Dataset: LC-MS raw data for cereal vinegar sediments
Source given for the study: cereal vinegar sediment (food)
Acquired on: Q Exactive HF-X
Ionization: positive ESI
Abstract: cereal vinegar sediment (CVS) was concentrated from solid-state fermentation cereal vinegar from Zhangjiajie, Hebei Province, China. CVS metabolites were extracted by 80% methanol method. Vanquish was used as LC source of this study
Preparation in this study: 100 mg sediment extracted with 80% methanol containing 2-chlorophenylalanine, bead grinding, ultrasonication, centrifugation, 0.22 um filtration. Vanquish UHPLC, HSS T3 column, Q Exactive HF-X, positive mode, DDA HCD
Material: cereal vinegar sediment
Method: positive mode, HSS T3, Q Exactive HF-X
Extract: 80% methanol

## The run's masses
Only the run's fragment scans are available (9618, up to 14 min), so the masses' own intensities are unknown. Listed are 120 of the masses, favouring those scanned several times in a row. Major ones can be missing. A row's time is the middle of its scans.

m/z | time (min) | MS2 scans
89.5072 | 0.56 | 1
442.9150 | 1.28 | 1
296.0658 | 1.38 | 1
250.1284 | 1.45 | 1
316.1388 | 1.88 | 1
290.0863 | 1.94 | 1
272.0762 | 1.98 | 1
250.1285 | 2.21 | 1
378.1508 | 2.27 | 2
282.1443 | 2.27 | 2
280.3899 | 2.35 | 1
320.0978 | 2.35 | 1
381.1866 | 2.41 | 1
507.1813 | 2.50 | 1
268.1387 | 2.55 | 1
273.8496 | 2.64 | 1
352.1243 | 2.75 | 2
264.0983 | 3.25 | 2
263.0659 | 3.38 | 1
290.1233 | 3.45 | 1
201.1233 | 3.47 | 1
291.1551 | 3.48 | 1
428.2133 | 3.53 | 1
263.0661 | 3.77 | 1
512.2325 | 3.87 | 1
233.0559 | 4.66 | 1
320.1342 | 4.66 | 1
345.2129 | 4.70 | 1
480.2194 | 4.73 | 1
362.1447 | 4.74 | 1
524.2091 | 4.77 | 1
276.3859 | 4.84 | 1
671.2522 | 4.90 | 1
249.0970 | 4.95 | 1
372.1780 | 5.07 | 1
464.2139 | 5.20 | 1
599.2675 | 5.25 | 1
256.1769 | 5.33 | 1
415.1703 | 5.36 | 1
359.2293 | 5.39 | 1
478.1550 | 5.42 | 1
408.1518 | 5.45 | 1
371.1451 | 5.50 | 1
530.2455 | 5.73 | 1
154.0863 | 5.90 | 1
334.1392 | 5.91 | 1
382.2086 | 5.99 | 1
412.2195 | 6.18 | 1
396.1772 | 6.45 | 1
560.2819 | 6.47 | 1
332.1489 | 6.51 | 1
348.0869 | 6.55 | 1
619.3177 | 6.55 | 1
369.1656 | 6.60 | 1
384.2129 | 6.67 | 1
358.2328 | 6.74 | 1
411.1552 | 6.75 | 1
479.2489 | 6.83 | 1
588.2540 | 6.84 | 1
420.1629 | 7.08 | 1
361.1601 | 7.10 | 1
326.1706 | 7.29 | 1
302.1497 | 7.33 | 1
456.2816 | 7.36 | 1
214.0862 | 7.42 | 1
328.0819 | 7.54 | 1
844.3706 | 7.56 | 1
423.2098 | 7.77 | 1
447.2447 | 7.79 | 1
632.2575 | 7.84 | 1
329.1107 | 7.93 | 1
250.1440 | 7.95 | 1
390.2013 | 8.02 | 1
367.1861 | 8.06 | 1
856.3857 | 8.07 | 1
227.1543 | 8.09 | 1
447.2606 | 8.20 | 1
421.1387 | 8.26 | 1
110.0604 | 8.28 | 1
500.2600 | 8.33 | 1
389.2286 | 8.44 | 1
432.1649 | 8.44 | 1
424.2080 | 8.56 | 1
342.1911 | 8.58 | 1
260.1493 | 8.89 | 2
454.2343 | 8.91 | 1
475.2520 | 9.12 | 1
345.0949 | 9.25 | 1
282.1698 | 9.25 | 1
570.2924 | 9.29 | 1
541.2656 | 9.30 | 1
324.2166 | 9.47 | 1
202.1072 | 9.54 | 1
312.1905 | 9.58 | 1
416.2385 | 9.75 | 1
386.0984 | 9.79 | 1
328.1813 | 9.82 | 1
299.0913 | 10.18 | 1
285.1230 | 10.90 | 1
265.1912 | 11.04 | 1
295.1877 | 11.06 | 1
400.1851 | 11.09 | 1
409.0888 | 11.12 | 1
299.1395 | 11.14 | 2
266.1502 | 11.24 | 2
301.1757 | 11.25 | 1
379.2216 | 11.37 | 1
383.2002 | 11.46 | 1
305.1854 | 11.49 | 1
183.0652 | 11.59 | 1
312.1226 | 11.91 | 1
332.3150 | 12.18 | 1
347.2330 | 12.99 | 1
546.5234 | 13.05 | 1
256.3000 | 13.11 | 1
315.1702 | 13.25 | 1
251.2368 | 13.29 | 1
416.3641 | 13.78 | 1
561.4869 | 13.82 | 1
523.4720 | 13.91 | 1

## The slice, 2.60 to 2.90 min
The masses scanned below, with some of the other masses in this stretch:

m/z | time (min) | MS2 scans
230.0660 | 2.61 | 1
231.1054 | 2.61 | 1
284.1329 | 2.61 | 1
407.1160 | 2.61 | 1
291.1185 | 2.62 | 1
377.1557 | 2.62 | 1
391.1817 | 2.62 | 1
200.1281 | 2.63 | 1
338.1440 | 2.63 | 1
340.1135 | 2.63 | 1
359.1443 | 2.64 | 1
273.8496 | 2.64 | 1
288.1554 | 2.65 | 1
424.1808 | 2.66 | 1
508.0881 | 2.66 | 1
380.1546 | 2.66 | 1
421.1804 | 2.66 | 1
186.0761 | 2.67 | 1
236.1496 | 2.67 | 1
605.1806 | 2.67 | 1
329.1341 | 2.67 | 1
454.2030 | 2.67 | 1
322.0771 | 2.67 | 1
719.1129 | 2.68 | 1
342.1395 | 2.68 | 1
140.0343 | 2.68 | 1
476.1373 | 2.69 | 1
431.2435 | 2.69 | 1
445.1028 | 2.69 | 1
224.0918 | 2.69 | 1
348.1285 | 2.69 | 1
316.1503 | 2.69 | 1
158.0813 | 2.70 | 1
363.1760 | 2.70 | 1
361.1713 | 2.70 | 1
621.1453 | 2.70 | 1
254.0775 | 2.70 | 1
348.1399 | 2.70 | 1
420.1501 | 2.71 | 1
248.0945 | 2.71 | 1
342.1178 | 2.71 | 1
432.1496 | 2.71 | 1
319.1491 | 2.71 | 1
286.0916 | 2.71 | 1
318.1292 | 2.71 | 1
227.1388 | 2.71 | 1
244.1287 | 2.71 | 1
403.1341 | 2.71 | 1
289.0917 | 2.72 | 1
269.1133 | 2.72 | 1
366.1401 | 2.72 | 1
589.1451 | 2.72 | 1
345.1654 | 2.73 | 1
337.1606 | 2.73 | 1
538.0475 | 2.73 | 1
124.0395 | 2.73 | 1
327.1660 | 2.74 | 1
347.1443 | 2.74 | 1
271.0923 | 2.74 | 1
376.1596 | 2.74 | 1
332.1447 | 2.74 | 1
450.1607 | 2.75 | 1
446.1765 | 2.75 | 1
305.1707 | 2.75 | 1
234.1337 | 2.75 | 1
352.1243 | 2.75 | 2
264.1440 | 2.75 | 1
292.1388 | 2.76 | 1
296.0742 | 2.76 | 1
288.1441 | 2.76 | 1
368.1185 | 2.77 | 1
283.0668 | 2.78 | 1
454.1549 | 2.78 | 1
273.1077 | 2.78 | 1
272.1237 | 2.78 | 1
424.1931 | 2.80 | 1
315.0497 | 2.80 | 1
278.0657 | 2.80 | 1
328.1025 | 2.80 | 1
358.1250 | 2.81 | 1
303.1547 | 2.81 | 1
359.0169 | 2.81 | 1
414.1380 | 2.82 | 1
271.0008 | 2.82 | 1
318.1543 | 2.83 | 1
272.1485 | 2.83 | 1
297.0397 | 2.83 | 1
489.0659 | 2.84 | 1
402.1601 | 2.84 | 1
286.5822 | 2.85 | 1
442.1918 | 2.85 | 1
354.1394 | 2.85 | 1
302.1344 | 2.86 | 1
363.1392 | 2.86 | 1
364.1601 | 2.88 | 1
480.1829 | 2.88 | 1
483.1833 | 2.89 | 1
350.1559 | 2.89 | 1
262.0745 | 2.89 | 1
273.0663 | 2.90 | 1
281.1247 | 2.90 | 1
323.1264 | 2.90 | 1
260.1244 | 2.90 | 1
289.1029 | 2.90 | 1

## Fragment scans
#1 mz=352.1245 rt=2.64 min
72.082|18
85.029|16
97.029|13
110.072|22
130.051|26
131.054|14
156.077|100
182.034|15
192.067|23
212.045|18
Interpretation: Ion formula probably C13H22NO10+. A better scan would help confirm this.

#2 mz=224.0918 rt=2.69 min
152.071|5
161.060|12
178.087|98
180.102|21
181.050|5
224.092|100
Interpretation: The ion is C11H14NO4+. Confidence 1.00.
Fragment ions:
  224.092: precursor
  181.050: C9H9O4+ (loss of C2H5N)
  180.102: C10H14NO2+ (loss of CO2)
  178.087: C10H12NO2+ (loss of CH2O2)
  161.060: C10H9O2+ (loss of CH5NO2)
  152.071: C8H10NO2+ (loss of C3H4O2)

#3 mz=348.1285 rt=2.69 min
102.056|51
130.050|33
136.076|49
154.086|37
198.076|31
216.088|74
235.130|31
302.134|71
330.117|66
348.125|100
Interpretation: Neutral losses: C5H8O4 to 216.088. Small ions: 136.076 C8H10NO+, 130.050 C5H8NO3+, 102.056 C4H8NO2+.

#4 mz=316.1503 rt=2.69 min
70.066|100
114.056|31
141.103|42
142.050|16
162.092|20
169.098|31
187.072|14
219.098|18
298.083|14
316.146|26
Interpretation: The ion is C13H22N3O6+. Confidence 1.00.
Fragment ions:
  219.098: C8H15N2O5+ (loss of C5H7NO)
  187.072: C7H11N2O4+ (loss of C6H11NO2)
  169.098: C8H13N2O2+ (loss of C5H9NO4)
  162.092: C10H12NO+ (loss of C3H10N2O5)
  142.050: C6H8NO3+ (loss of C7H14N2O3)
  141.103: C7H13N2O+ (loss of C6H9NO5)
  114.056: C5H8NO2+
  70.066: C4H8N+

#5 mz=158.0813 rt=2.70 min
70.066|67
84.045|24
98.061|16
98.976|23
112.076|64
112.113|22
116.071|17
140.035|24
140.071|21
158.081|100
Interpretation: C7H12NO3+; most likely C7H11NO3 as [M+H]+. No structure assigned. Confidence 0.85.
Fragment ions:
  158.081: precursor
  140.071: C7H10NO2+ (loss of H2O)
  116.071: C5H10NO2+ (loss of C2H2O)
  112.076: C6H10NO+ (loss of CH2O2)
  98.061: C5H8NO+ (loss of C2H4O2)
  84.045: C4H6NO+ (loss of C3H6O2)
  70.066: C4H8N+ (loss of C3H4O3)

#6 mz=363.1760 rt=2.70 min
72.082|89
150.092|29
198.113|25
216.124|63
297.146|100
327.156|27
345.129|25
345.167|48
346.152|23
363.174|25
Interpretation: Ion formula probably C15H27N2O8+. Another ion of the same compound would help confirm this. Confidence 0.75.
Fragment ions:
  363.174: precursor
  346.152: C15H24NO8+ (loss of NH3)
  345.167: C15H25N2O7+ (loss of H2O)
  327.156: C15H23N2O6+ (loss of 2 H2O)
  297.146: C14H21N2O5+
  216.124: C10H18NO4+ (loss of C5H9NO4)
  198.113: C10H16NO3+ (loss of C5H11NO5)
  150.092: C9H12NO+
  72.082: C4H10N+

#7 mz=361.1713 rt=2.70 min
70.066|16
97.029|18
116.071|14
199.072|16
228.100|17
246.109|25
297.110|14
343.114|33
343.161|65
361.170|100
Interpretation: Small ions: 116.071 C5H10NO2+, 97.029 C5H5O2+, 70.066 C4H8N+.

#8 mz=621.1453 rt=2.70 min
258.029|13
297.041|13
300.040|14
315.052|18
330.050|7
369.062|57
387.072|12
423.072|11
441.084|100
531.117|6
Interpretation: Neutral losses: C6H12O6 to 441.084, C12H20O10 to 297.041.

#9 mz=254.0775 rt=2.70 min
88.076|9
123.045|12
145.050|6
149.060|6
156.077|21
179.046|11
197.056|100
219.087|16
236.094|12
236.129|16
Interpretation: Neutral losses: C2H5NO2 to 179.046. Small ions: 156.077 C6H10N3O2+, 123.045 C7H7O2+, 88.076 C4H10NO+. Ranked ion formulas (unconfirmed): C10H12N3O5+, score 0.46.

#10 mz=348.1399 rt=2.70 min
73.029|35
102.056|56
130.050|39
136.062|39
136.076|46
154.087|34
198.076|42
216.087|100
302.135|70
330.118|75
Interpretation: Ion formula probably C13H22N3O8+. Confidence 0.56.
Fragment ions:
  302.135: C12H20N3O6+ (loss of CH2O2)
  216.087: C9H14NO5+ (loss of C4H8N2O3)
  198.076: C9H12NO4+ (loss of C4H10N2O4)
  154.087: C8H12NO2+ (loss of C5H10N2O6)
  136.076: C8H10NO+
  136.062: C4H10NO4+
  130.050: C5H8NO3+
  102.056: C4H8NO2+
  73.029: C3H5O2+

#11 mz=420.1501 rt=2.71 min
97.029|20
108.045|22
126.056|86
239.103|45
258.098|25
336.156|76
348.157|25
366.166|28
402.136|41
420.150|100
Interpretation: Ion formula probably C17H26NO11+.

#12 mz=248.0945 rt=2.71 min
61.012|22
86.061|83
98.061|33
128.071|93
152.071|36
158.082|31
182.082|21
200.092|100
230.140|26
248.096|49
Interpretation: Ion formula probably C10H16NO6+. What was isolated is the M+2 isotope of that ion. Confidence 0.55.

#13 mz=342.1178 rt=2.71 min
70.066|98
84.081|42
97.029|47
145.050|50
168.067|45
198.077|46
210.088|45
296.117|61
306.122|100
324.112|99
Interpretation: Small ions: 168.067 C8H10NO3+, 145.050 C6H9O4+, 97.029 C5H5O2+, 84.081 C5H10N+, 70.066 C4H8N+.

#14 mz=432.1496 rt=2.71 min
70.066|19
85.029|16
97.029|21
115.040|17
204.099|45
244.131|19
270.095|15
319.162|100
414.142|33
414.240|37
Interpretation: Neutral losses: H2O to 414.142. Small ions: 115.040 C5H7O3+, 97.029 C5H5O2+, 85.029 C4H5O2+, 70.066 C4H8N+.

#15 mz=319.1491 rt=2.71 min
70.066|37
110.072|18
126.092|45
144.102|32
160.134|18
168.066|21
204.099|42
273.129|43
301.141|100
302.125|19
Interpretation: Neutral losses: NH3 to 302.125, H2O to 301.141. Small ions: 160.134 C8H18NO2+, 144.102 C7H14NO2+, 126.092 C7H12NO+, 110.072 C5H8N3+, 70.066 C4H8N+.

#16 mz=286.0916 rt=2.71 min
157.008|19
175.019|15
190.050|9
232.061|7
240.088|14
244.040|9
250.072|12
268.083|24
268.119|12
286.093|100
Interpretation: Ion formula probably C12H16NO7+. Confidence 0.56.
Fragment ions:
  286.093: precursor
  268.083: C12H14NO6+ (loss of H2O)
  250.072: C12H12NO5+ (loss of 2 H2O)
  240.088: C11H14NO5+ (loss of CH2O2)
  232.061: C12H10NO4+ (loss of 3 H2O)
  190.050: C10H8NO3+

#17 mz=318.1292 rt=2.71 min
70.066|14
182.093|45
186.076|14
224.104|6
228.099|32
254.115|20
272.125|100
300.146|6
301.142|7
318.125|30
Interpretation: The ion is C12H20N3O7+. Confidence 1.00.
Fragment ions:
  272.125: C11H18N3O5+ (loss of CH2O2)
  254.115: C11H16N3O4+ (loss of CH2O2 + H2O)
  228.099: C9H14N3O4+ (loss of C3H6O3)
  224.104: C10H14N3O3+ (loss of C2H6O4)
  186.076: C8H12NO4+ (loss of C4H8N2O3)
  182.093: C8H12N3O2+ (loss of C4H8O5)
  70.066: C4H8N+

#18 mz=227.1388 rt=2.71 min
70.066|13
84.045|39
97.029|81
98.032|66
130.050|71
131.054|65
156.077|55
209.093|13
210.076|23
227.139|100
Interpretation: Ion formula probably C11H19N2O3+. Another ion of the same compound would help confirm this.

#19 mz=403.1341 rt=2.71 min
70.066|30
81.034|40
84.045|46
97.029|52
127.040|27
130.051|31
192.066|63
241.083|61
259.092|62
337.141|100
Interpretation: Neutral losses: C6H10O5 to 241.083. Small ions: 130.051 C5H8NO3+, 127.040 C6H7O3+, 97.029 C5H5O2+, 84.045 C4H6NO+, 81.034 C5H5O+, 70.066 C4H8N+.

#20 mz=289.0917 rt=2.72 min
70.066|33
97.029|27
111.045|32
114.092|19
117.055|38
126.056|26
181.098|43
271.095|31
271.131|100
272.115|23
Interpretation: Small ions: 126.056 C6H8NO2+, 117.055 C5H9O3+, 114.092 C6H12NO+, 111.045 C6H7O2+, 97.029 C5H5O2+, 70.066 C4H8N+.

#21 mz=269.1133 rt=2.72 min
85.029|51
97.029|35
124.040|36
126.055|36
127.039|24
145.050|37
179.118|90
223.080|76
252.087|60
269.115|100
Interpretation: The ion is C12H17N2O5+. Confidence 0.99.
Fragment ions:
  269.115: precursor
  252.087: C12H14NO5+ (loss of NH3)
  179.118: C10H15N2O+ (loss of C2H2O4)
  145.050: C6H9O4+ (loss of C6H8N2O)
  127.039: C6H7O3+ (loss of C6H10N2O2)
  126.055: C6H8NO2+ (loss of C6H9NO3)
  124.040: C6H6NO2+ (loss of C6H11NO3)
  97.029: C5H5O2+ (loss of C7H12N2O3)
  85.029: C4H5O2+ (loss of C8H12N2O3)

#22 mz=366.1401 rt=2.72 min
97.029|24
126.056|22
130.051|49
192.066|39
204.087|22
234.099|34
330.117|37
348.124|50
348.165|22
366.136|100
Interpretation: Neutral losses: C5H8O4 to 234.099. Small ions: 130.051 C5H8NO3+, 126.056 C6H8NO2+, 97.029 C5H5O2+.

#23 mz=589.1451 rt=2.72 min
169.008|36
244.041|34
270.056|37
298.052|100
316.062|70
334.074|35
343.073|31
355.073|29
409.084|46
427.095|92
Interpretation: Neutral losses: C6H10O5 to 427.095, C6H12O6 to 409.084.

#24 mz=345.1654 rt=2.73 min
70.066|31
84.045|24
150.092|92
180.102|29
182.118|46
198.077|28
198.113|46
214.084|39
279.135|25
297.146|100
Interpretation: Ranked ion formulas (unconfirmed): C15H25N2O7+, score 0.54. If right, neutral C15H24N2O7, [M+H]+. Assuming C15H25N2O7+: fragment formulas: 297.146 C14H21N2O5+, 279.135 C14H19N2O4+, 198.113 C10H16NO3+, 198.077 C9H12NO4+, 182.118 C10H16NO2+, 180.102 C10H14NO2+, 150.092 C9H12NO+, 84.045 C4H6NO+, 70.066 C4H8N+.

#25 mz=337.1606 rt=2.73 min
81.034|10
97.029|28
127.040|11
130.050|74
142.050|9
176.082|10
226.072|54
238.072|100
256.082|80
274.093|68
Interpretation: Ion formula probably C13H25N2O8+. A better scan would help confirm this. Confidence 0.71.
Fragment ions:
  274.093: C11H16NO7+
  256.082: C11H14NO6+
  238.072: C11H12NO5+
  226.072: C10H12NO5+
  142.050: C6H8NO3+ (loss of C7H17NO5)
  130.050: C5H8NO3+
  127.040: C6H7O3+
  97.029: C5H5O2+
  81.034: C5H5O+

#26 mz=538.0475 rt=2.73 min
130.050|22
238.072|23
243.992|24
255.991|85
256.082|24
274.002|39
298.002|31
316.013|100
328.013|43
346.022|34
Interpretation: Small ions: 130.050 C5H8NO3+.

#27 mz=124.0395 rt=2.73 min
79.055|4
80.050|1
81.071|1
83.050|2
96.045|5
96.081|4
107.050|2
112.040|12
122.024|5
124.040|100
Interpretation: C6H6NO2+; most likely C6H5NO2 as [M+H]+. No structure assigned. A better scan would help confirm this. Confidence 0.70.
Fragment ions:
  124.040: precursor
  96.045: C5H6NO+ (loss of CO)
  80.050: C5H6N+ (loss of CO2)

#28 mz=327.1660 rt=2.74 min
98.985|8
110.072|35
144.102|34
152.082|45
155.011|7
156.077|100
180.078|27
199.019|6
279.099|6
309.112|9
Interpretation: Ion formula probably C14H23N4O5+. Confidence 0.56.
Fragment ions:
  180.078: C8H10N3O2+ (loss of C6H13NO3)
  156.077: C6H10N3O2+ (loss of C8H13NO3)
  152.082: C7H10N3O+ (loss of C7H13NO4)
  144.102: C7H14NO2+ (loss of C7H9N3O3)
  110.072: C5H8N3+

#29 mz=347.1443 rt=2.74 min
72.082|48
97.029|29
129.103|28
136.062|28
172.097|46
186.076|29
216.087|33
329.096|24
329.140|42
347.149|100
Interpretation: Small ions: 172.097 C8H14NO3+, 136.062 C5H6N5+, 129.103 C6H13N2O+, 97.029 C5H5O2+, 72.082 C4H10N+.

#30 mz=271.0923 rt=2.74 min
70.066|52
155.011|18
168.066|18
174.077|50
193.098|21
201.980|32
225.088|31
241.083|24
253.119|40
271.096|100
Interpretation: Ion formula probably C11H15N2O6+. Confidence 0.72.
Fragment ions:
  271.096: precursor
  241.083: C10H13N2O5+ (loss of CH2O)
  225.088: C10H13N2O4+ (loss of CH2O2)
  193.098: C10H13N2O2+ (loss of CH2O4)
  174.077: C7H12NO4+ (loss of C4H3NO2)
  168.066: C8H10NO3+ (loss of C3H5NO3)
  70.066: C4H8N+

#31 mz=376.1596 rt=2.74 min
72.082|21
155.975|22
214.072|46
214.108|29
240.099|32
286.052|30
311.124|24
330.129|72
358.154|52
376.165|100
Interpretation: Neutral losses: C6H10O5 to 214.108. Small ions: 72.082 C4H10N+.

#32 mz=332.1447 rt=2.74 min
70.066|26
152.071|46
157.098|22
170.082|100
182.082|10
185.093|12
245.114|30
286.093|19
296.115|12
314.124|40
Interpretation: C13H22N3O7+; most likely C13H21N3O7 as [M+H]+. No structure assigned. Confidence 0.96.
Fragment ions:
  286.093: C12H16NO7+ (loss of CH6N2)
  245.114: C10H17N2O5+ (loss of C3H5NO2)
  185.093: C8H13N2O3+ (loss of C5H9NO4)
  182.082: C9H12NO3+ (loss of C4H10N2O4)
  170.082: C8H12NO3+ (loss of C5H10N2O4)
  157.098: C7H13N2O2+ (loss of C6H9NO5)
  152.071: C8H10NO2+ (loss of C5H12N2O5)
  70.066: C4H8N+

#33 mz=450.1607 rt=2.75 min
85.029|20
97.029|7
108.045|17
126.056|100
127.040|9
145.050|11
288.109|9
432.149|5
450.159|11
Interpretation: Ion formula probably C18H28NO12+. A better scan would help confirm this. Confidence 0.55.
Fragment ions:
  450.159: precursor
  288.109: C12H18NO7+ (loss of C6H10O5)
  145.050: C6H9O4+
  127.040: C6H7O3+
  126.056: C6H8NO2+
  108.045: C6H6NO+
  97.029: C5H5O2+
  85.029: C4H5O2+

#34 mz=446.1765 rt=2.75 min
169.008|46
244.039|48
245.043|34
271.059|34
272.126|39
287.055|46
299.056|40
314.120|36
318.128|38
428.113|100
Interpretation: No annotation.

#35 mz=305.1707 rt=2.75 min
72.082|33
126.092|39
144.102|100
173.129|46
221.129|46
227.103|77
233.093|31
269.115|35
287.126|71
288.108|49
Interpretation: Ion formula probably C13H25N2O6+. Confidence 0.56.
Fragment ions:
  227.103: C10H15N2O4+
  221.129: C12H17N2O2+
  173.129: C8H17N2O2+ (loss of C5H8O4)
  144.102: C7H14NO2+ (loss of C6H11NO4)
  126.092: C7H12NO+ (loss of C6H13NO5)
  72.082: C4H10N+

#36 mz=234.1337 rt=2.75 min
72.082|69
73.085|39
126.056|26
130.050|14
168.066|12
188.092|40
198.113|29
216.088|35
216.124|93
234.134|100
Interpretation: The ion is C10H20NO5+. A better scan would help confirm this. Confidence 0.90.
Fragment ions:
  234.134: precursor
  216.124: C10H18NO4+ (loss of H2O)
  198.113: C10H16NO3+ (loss of 2 H2O)
  188.092: C8H14NO4+ (loss of C2H6O)
  168.066: C8H10NO3+
  130.050: C5H8NO3+ (loss of C5H12O2)
  126.056: C6H8NO2+
  72.082: C4H10N+ (loss of C6H10O5)

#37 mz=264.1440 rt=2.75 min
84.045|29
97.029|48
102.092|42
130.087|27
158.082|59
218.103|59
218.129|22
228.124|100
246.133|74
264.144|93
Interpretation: Ion formula probably C11H22NO6+. Confidence 0.81.
Fragment ions:
  264.144: precursor
  228.124: C11H18NO4+ (loss of 2 H2O)
  218.103: C9H16NO5+ (loss of C2H6O)
  158.082: C7H12NO3+ (loss of C4H10O3)
  130.087: C6H12NO2+ (loss of C5H10O4)
  102.092: C5H12NO+ (loss of C6H10O5)
  97.029: C5H5O2+
  84.045: C4H6NO+ (loss of C7H16O5)
Ranked candidates for C11H21NO6 [M+H]+:
  CCCCC(=O)NC1C(O)OC(CO)C(O)C1O: 0.20
  CC(C)CC(=O)NC1C(O)OC(CO)C(O)C1O (in silico): 0.04
  none of these: 0.76

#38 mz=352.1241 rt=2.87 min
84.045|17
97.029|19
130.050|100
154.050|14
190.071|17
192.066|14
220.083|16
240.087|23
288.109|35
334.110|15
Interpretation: The ion is C13H22NO10+. Confidence 1.00.
Fragment ions:
  288.109: C12H18NO7+ (loss of CH2O2 + H2O)
  240.087: C11H14NO5+
  220.083: C8H14NO6+ (loss of C5H8O4)
  192.066: C10H10NO3+
  190.071: C7H12NO5+ (loss of C6H10O5)
  154.050: C7H8NO3+ (loss of C6H14O7)
  130.050: C5H8NO3+
  97.029: C5H5O2+
  84.045: C4H6NO+

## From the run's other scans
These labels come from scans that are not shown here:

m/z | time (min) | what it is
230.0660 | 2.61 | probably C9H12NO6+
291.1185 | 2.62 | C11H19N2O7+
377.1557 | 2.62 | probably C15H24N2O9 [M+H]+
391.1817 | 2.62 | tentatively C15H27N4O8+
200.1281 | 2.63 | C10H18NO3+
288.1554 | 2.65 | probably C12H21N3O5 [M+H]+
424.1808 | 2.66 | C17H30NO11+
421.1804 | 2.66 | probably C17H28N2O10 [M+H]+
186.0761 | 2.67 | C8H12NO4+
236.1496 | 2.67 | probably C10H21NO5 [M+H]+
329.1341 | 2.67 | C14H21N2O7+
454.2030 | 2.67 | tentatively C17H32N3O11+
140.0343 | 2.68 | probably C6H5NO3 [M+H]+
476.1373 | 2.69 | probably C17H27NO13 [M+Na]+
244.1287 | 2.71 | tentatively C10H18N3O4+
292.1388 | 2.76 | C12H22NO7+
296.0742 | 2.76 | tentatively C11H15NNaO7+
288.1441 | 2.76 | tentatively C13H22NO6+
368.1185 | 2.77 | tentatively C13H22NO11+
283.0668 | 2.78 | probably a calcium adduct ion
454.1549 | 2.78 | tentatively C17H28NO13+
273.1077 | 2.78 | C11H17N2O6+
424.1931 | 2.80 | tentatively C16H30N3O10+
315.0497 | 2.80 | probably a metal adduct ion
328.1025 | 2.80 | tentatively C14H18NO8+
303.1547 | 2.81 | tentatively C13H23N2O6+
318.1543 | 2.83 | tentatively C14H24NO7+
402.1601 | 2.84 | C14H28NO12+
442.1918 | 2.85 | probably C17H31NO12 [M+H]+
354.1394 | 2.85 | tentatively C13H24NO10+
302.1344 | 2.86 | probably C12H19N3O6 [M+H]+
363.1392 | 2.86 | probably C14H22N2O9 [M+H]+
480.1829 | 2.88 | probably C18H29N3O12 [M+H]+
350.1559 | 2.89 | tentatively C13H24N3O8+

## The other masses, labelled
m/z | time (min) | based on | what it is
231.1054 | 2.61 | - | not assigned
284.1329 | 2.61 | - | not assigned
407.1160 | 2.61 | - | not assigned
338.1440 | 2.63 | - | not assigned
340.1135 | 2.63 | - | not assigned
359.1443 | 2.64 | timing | probably [M+H-H2O]+ of the molecule that gives 377.1557 (C15H24N2O9)
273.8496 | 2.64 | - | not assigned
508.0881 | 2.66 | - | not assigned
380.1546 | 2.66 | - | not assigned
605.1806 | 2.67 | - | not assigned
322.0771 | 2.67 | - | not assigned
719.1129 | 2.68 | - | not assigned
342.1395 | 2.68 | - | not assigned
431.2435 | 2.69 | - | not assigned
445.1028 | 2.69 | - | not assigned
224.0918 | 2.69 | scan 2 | C11H14NO4+
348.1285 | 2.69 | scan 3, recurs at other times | not assigned (perhaps background, or a peak's tail)
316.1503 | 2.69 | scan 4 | C13H22N3O6+
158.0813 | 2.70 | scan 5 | probably C7H11NO3 [M+H]+
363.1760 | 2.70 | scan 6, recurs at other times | tentatively C15H27N2O8+ (perhaps background, or a peak's tail)
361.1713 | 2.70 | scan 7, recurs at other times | not assigned (perhaps background, or a peak's tail)
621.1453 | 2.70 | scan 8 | not assigned
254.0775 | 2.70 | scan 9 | not assigned
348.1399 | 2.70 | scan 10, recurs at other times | tentatively C13H22N3O8+ (perhaps background, or a peak's tail)
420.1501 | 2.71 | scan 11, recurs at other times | tentatively C17H26NO11+ (perhaps background, or a peak's tail)
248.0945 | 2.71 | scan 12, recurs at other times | perhaps an isotope peak of C10H16NO6+ (perhaps background, or a peak's tail)
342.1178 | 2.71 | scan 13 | not assigned
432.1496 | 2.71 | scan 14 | not assigned
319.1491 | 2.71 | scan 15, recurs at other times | not assigned (perhaps background, or a peak's tail)
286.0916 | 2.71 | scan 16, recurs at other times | tentatively C12H16NO7+ (perhaps background, or a peak's tail)
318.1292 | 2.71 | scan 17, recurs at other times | C12H20N3O7+ (perhaps background, or a peak's tail)
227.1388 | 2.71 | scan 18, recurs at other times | tentatively C11H19N2O3+ (perhaps background, or a peak's tail)
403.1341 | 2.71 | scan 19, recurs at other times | not assigned (perhaps background, or a peak's tail)
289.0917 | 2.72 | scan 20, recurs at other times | not assigned (perhaps background, or a peak's tail)
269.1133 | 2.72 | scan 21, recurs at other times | C12H17N2O5+ (perhaps background, or a peak's tail)
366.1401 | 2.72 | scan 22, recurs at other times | not assigned (perhaps background, or a peak's tail)
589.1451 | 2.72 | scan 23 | not assigned
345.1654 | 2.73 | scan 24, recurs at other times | not assigned (perhaps background, or a peak's tail)
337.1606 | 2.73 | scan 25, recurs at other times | tentatively C13H25N2O8+ (perhaps background, or a peak's tail)
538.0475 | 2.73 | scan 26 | not assigned
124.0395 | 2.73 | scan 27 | probably C6H5NO2 [M+H]+
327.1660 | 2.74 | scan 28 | tentatively C14H23N4O5+
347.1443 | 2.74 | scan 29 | not assigned
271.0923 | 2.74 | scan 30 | tentatively C11H15N2O6+
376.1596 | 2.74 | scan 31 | not assigned
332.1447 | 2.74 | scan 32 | probably C13H21N3O7 [M+H]+
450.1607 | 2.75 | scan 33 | tentatively C18H28NO12+
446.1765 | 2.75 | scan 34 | not assigned
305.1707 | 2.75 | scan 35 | tentatively C13H25N2O6+
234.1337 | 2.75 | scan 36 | probably C10H20NO5+
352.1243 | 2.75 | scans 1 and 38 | tentatively C13H22NO10+
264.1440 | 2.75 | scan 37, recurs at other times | tentatively C11H22NO6+ (perhaps background, or a peak's tail)
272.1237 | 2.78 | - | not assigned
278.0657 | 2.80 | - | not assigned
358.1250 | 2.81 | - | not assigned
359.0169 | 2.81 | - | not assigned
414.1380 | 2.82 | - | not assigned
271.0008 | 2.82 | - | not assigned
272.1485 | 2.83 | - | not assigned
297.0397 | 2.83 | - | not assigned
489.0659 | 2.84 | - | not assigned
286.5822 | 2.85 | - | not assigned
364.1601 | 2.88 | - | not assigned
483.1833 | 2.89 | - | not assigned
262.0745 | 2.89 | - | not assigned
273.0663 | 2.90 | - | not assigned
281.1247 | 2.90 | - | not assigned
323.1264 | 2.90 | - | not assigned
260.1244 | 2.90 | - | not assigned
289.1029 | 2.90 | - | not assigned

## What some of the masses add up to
- At 2.62 min, 2 masses probably come from one molecule, C15H24N2O9: 377.1557 [M+H]+ and 359.1443 [M+H-H2O]+.